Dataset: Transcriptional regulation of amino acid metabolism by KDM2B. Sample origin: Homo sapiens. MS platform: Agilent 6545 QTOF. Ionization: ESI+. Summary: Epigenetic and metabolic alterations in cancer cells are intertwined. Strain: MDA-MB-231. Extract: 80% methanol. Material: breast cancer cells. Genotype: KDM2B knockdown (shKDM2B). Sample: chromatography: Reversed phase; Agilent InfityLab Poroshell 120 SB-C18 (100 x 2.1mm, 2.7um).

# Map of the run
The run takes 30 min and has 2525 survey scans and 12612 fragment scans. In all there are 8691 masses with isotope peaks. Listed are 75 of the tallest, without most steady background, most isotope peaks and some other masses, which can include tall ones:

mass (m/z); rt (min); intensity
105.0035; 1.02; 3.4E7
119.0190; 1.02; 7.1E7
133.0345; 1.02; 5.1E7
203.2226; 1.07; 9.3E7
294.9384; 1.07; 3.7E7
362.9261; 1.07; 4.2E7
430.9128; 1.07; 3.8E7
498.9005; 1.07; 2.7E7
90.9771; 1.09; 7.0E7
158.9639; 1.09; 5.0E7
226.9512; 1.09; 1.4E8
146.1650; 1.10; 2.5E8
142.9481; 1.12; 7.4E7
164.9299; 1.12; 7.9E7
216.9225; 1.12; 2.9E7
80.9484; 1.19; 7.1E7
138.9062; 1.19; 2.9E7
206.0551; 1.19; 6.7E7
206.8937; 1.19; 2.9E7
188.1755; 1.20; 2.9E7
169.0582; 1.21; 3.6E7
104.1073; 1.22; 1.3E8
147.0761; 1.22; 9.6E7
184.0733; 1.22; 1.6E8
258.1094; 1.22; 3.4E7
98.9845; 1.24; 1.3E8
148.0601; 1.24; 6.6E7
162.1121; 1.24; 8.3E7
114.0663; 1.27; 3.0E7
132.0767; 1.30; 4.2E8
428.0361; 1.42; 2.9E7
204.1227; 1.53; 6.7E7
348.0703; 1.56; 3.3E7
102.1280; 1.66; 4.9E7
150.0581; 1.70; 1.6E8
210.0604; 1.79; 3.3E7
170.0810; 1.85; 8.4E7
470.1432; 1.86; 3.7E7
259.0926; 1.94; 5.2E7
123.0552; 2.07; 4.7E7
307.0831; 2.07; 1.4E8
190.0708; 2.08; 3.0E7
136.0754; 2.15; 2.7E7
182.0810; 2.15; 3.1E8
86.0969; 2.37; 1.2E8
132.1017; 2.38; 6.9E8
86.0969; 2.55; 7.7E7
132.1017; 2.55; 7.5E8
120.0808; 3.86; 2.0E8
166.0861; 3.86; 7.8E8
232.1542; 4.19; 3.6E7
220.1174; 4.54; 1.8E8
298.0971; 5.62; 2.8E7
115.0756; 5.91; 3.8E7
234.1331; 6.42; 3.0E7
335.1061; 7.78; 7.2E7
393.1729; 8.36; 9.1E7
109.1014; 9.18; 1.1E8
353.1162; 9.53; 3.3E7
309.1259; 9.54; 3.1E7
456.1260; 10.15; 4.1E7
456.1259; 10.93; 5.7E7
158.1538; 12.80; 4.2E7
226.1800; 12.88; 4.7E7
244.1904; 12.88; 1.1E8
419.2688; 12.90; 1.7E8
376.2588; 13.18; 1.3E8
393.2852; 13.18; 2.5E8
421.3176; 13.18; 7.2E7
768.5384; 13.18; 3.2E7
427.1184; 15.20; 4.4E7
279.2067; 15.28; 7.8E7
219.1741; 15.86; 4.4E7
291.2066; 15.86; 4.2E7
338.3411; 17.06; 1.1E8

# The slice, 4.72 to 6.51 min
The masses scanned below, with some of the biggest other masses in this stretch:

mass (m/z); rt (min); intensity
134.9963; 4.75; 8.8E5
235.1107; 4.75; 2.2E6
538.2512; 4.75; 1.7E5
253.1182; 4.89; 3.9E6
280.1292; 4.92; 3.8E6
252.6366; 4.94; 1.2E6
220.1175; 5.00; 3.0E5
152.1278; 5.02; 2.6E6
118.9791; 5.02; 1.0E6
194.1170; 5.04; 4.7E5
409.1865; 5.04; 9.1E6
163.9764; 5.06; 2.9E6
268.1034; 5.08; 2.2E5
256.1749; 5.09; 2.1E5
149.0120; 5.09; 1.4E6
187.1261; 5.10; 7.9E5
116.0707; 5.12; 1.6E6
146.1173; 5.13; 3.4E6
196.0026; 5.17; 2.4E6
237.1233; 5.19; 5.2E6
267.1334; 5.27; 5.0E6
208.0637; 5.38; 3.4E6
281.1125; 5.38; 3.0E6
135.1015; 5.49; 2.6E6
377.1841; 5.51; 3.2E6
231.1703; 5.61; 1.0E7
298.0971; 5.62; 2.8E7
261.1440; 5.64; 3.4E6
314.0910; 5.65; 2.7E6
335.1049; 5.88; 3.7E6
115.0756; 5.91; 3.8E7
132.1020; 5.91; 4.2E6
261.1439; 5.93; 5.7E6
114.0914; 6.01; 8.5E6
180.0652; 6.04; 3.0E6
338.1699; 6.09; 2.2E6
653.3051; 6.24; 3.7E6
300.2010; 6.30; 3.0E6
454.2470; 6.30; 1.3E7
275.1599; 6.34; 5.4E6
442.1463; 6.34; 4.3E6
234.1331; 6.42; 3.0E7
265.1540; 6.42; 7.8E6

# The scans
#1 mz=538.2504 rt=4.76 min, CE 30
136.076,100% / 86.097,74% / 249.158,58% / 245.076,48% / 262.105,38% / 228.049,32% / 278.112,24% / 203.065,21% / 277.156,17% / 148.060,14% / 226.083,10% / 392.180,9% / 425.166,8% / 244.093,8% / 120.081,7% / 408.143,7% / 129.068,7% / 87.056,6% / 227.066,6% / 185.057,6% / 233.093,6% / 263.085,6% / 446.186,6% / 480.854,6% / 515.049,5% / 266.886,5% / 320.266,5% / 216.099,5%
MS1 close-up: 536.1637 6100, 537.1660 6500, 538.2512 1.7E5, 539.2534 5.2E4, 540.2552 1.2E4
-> Small ions: 136.076 C8H10NO+, 120.081 C8H10N+, 87.056 C3H7N2O+, 86.097 C5H12N+. Formula: undetermined. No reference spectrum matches.

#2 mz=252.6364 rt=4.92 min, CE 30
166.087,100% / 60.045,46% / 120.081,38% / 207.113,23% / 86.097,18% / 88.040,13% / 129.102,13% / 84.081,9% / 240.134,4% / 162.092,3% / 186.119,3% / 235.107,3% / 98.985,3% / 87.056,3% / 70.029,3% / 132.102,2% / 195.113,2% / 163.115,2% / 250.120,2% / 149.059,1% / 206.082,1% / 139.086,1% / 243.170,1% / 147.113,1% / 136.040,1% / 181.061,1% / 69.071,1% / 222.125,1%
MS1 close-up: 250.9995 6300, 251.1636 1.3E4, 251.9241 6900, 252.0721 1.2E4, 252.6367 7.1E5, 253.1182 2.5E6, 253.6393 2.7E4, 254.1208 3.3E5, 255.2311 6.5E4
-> Formula: undetermined. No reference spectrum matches. The spectrum may be mixed.

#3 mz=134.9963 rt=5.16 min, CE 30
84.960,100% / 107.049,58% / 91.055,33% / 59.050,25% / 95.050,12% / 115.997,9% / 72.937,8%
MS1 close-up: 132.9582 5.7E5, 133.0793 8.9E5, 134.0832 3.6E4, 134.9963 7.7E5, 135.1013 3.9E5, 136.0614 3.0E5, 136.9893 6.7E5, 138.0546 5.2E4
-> Formula: undetermined. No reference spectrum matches.

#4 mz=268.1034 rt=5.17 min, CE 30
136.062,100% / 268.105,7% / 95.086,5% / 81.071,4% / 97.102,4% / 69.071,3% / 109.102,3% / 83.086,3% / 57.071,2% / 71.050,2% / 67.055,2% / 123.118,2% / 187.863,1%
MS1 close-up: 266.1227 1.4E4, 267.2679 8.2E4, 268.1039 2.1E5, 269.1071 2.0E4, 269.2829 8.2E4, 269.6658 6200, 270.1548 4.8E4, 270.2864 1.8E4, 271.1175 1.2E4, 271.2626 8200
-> [M+H]+ of C10H13N5O4; probably Adenosine, Nc1ncnc2c1ncn2C1OC(CO)C(O)C1O or a near isomer. (p = 0.80). Class: Purine nucleosides.
Fragment ions:
  268.105 C10H14N5O4+ precursor
  136.062 C5H6N5+
  95.086 C7H11+
Ranked candidates for C10H13N5O4 [M+H]+:
  Adenosine, Nc1ncnc2c1ncn2C1OC(CO)C(O)C1O 0.40
  something else 0.60

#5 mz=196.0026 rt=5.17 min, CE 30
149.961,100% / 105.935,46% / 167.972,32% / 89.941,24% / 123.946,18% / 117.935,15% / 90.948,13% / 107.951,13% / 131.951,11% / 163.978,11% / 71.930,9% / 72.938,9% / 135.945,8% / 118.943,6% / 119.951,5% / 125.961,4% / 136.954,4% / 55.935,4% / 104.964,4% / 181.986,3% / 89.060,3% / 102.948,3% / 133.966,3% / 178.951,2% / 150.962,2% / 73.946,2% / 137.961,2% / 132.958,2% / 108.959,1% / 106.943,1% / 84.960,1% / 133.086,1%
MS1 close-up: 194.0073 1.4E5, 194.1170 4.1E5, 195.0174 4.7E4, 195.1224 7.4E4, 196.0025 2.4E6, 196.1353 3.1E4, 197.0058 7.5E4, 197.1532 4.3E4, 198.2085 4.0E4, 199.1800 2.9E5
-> Reads as inorganic or metal-containing ion. (p = 0.80)

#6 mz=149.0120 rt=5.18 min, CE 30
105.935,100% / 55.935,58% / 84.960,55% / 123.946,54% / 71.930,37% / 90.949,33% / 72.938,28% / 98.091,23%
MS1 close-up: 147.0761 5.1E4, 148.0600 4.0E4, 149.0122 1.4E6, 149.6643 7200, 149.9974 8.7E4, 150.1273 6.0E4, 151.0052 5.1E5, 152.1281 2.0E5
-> Reads as inorganic or metal-containing ion. (p = 0.80)

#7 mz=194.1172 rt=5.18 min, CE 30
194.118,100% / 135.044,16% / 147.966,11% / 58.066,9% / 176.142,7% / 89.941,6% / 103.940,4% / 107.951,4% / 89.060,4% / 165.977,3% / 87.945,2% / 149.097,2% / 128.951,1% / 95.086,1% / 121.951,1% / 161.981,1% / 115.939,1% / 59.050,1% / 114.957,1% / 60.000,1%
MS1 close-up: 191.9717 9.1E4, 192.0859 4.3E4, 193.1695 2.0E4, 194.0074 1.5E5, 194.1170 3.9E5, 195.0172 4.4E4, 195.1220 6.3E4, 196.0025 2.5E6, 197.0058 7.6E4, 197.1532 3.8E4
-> Best ion formula, uncertain: C11H16NO2+.

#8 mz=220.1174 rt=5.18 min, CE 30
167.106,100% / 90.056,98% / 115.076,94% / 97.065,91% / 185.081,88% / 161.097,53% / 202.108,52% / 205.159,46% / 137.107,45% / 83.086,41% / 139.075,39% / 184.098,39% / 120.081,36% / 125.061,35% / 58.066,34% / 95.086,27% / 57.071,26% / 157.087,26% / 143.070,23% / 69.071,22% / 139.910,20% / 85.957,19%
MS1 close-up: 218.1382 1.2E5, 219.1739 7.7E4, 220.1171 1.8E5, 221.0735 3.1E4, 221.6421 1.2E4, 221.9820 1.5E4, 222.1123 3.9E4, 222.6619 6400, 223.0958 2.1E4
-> Ion formula C9H18NO5+; adduct and structure open. (p = 1.00).
Fragment ions:
  202.108 C9H16NO4+ (loss of H2O)
  185.081 C9H13O4+ (loss of H2O + NH3)
  184.098 C9H14NO3+ (loss of 2 H2O)
  157.087 C8H13O3+ (loss of CH5NO2)
  143.070 C7H11O3+ (loss of C2H7NO2)
  139.075 C8H11O2+
  125.061 C7H9O2+
  120.081 C8H10N+
  115.076 C6H11O2+
  97.065 C6H9O+
  95.086 C7H11+
  90.056 C3H8NO2+
  83.086 C6H11+
  69.071 C5H9+
  58.066 C3H8N+
  57.071 C4H9+
Ranked candidates for C9H17NO5 [M+H]+:
  pantothenic acid, CC(C)(CO)C(O)C(=O)NCCC(=O)O 0.22
  something else 0.78

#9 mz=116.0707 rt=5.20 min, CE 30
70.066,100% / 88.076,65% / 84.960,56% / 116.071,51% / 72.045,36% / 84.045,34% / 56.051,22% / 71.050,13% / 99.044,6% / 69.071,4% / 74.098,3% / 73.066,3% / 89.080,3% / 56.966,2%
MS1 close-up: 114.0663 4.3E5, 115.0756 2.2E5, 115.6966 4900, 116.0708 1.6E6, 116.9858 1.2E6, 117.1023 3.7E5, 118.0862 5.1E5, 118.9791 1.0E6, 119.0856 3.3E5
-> C5H10NO2+; most likely C5H9NO2 as [M+H]+. No structure assigned. (p = 0.77).
Fragment ions:
  116.071 C5H10NO2+ precursor
  99.044 C5H7O2+ (loss of NH3)
  88.076 C4H10NO+ (loss of CO)
  84.045 C4H6NO+ (loss of CH4O)
  72.045 C3H6NO+ (loss of C2H4O)
  71.050 C4H7O+ (loss of CH3NO)
  70.066 C4H8N+ (loss of CH2O2)
  56.051 C3H6N+ (loss of C2H4O2)

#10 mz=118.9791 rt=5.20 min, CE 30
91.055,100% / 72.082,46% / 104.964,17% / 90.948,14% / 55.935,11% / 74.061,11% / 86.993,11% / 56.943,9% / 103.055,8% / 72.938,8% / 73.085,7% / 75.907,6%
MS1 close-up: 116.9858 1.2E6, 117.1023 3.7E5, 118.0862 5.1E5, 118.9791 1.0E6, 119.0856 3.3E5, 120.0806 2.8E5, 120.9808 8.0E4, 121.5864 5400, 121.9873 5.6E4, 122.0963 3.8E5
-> Reads as inorganic or metal-containing ion. A better scan would help confirm this. (p = 0.78)

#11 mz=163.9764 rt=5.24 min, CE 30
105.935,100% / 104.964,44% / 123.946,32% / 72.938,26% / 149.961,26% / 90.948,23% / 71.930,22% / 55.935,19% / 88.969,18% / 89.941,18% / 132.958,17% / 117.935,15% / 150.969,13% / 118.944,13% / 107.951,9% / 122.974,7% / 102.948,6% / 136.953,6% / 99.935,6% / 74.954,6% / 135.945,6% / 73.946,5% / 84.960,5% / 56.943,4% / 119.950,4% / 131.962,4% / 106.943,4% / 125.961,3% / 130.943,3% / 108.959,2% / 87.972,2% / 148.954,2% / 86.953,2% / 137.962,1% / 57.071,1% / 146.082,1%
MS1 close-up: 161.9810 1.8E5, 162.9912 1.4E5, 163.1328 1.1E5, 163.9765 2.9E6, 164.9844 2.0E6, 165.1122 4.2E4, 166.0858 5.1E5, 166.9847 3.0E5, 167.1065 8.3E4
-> Reads as inorganic or metal-containing ion. (p = 0.80)

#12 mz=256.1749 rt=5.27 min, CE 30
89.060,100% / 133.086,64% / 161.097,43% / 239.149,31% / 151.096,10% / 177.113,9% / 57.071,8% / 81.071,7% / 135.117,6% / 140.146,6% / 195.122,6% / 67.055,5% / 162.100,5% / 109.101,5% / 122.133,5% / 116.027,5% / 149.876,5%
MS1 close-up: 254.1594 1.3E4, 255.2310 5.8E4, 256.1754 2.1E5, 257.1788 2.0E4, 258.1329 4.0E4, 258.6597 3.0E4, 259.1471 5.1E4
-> [M+NH4]+ of C10H22O6; best candidate, uncertain: pentaethylene glycol, OCCOCCOCCOCCOCCO. (p = 0.65). Class: Organooxygen compounds.
Fragment ions:
  177.113 C8H17O4+
  133.086 C6H13O3+
  109.101 C8H13+
  89.060 C4H9O2+
  81.071 C6H9+
  67.055 C5H7+
  57.071 C4H9+
Ranked candidates for C10H22O6 [M+NH4]+:
  pentaethylene glycol, OCCOCCOCCOCCOCCO 0.65
  something else 0.35

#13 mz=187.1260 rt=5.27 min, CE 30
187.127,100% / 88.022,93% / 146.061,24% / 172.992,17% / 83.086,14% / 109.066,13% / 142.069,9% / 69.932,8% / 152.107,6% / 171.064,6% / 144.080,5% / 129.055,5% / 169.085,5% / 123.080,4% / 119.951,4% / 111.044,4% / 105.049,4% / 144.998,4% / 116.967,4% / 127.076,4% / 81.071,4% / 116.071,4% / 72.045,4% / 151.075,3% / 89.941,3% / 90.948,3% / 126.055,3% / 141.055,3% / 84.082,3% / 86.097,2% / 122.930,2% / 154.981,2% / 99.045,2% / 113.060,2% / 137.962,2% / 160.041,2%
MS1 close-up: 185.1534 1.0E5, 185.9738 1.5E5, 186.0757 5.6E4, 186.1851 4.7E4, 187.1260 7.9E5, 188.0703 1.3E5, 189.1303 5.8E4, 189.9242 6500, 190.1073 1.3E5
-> C9H19N2S+; most likely C9H18N2S as [M+H]+. No structure assigned. (p = 0.70).
Fragment ions:
  187.127 C9H19N2S+ precursor
  142.069 C7H12NS+ (loss of C2H7N)
  105.049 C3H9N2S+ (loss of C6H10)
  88.022 C3H6NS+ (loss of C6H13N)
  83.086 C6H11+
  81.071 C6H9+
Ranked candidates for C9H18N2S [M+H]+:
  3-cyclohexyl-1,1-dimethylthiourea, CN(C)C(=S)NC1CCCCC1 0.45
  something else 0.55

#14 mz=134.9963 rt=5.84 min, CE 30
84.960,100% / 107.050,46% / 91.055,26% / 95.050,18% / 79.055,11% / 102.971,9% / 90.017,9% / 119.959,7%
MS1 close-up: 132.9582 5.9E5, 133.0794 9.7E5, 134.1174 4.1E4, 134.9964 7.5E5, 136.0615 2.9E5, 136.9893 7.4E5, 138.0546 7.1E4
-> Formula: undetermined. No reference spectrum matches.

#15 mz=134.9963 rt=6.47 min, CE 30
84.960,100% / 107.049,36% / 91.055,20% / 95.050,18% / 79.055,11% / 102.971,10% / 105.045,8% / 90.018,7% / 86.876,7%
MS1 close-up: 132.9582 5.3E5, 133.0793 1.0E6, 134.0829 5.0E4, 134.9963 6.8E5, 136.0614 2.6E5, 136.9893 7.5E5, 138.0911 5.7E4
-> Formula: undetermined. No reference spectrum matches.

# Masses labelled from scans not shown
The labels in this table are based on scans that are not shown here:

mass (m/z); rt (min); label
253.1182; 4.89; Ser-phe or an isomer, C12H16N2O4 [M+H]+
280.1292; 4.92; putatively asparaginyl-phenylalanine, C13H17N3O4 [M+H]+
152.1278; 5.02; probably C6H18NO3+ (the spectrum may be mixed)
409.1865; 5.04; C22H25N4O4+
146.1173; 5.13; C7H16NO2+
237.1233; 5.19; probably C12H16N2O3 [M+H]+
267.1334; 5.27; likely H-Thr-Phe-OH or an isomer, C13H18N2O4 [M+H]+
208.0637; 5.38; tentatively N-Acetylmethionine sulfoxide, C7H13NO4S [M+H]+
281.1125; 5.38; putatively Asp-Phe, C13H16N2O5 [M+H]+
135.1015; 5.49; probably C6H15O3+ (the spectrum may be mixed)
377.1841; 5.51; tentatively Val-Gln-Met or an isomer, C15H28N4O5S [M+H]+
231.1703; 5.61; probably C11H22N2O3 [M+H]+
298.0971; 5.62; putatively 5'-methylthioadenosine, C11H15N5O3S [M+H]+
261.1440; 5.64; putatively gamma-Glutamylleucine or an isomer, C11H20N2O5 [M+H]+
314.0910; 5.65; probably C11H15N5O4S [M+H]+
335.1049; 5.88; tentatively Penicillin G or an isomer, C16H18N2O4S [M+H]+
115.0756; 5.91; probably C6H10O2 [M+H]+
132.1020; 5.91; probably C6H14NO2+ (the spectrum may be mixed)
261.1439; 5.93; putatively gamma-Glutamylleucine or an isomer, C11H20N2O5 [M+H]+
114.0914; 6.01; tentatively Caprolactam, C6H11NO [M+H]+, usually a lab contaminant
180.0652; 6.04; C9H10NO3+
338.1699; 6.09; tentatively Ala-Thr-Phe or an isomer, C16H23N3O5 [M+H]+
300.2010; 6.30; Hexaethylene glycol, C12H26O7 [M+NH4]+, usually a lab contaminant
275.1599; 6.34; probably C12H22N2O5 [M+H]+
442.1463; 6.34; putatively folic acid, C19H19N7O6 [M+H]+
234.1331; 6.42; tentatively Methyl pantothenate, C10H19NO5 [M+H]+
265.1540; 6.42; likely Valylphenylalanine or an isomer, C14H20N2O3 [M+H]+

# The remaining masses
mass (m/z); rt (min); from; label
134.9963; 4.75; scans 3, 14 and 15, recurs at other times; no label (perhaps background, or a peak's tail)
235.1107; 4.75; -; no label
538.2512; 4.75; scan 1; no label
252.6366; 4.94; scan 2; no label
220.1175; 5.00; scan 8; C9H18NO5+
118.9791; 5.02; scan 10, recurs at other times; probably an inorganic or metal-containing ion (perhaps background, or a peak's tail)
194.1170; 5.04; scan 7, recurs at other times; tentatively C11H16NO2+ (perhaps background, or a peak's tail)
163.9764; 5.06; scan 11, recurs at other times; probably an inorganic or metal-containing ion (perhaps background, or a peak's tail)
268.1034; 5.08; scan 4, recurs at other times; likely Adenosine or an isomer, C10H13N5O4 [M+H]+ (perhaps background, or a peak's tail)
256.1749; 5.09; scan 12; tentatively pentaethylene glycol, C10H22O6 [M+NH4]+, usually a lab contaminant
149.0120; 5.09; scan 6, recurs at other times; probably an inorganic or metal-containing ion (perhaps background, or a peak's tail)
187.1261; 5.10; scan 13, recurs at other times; probably C9H18N2S [M+H]+ (perhaps background, or a peak's tail)
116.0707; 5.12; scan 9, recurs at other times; probably C5H9NO2 [M+H]+ (perhaps background, or a peak's tail)
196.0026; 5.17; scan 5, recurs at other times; probably an inorganic or metal-containing ion (perhaps background, or a peak's tail)
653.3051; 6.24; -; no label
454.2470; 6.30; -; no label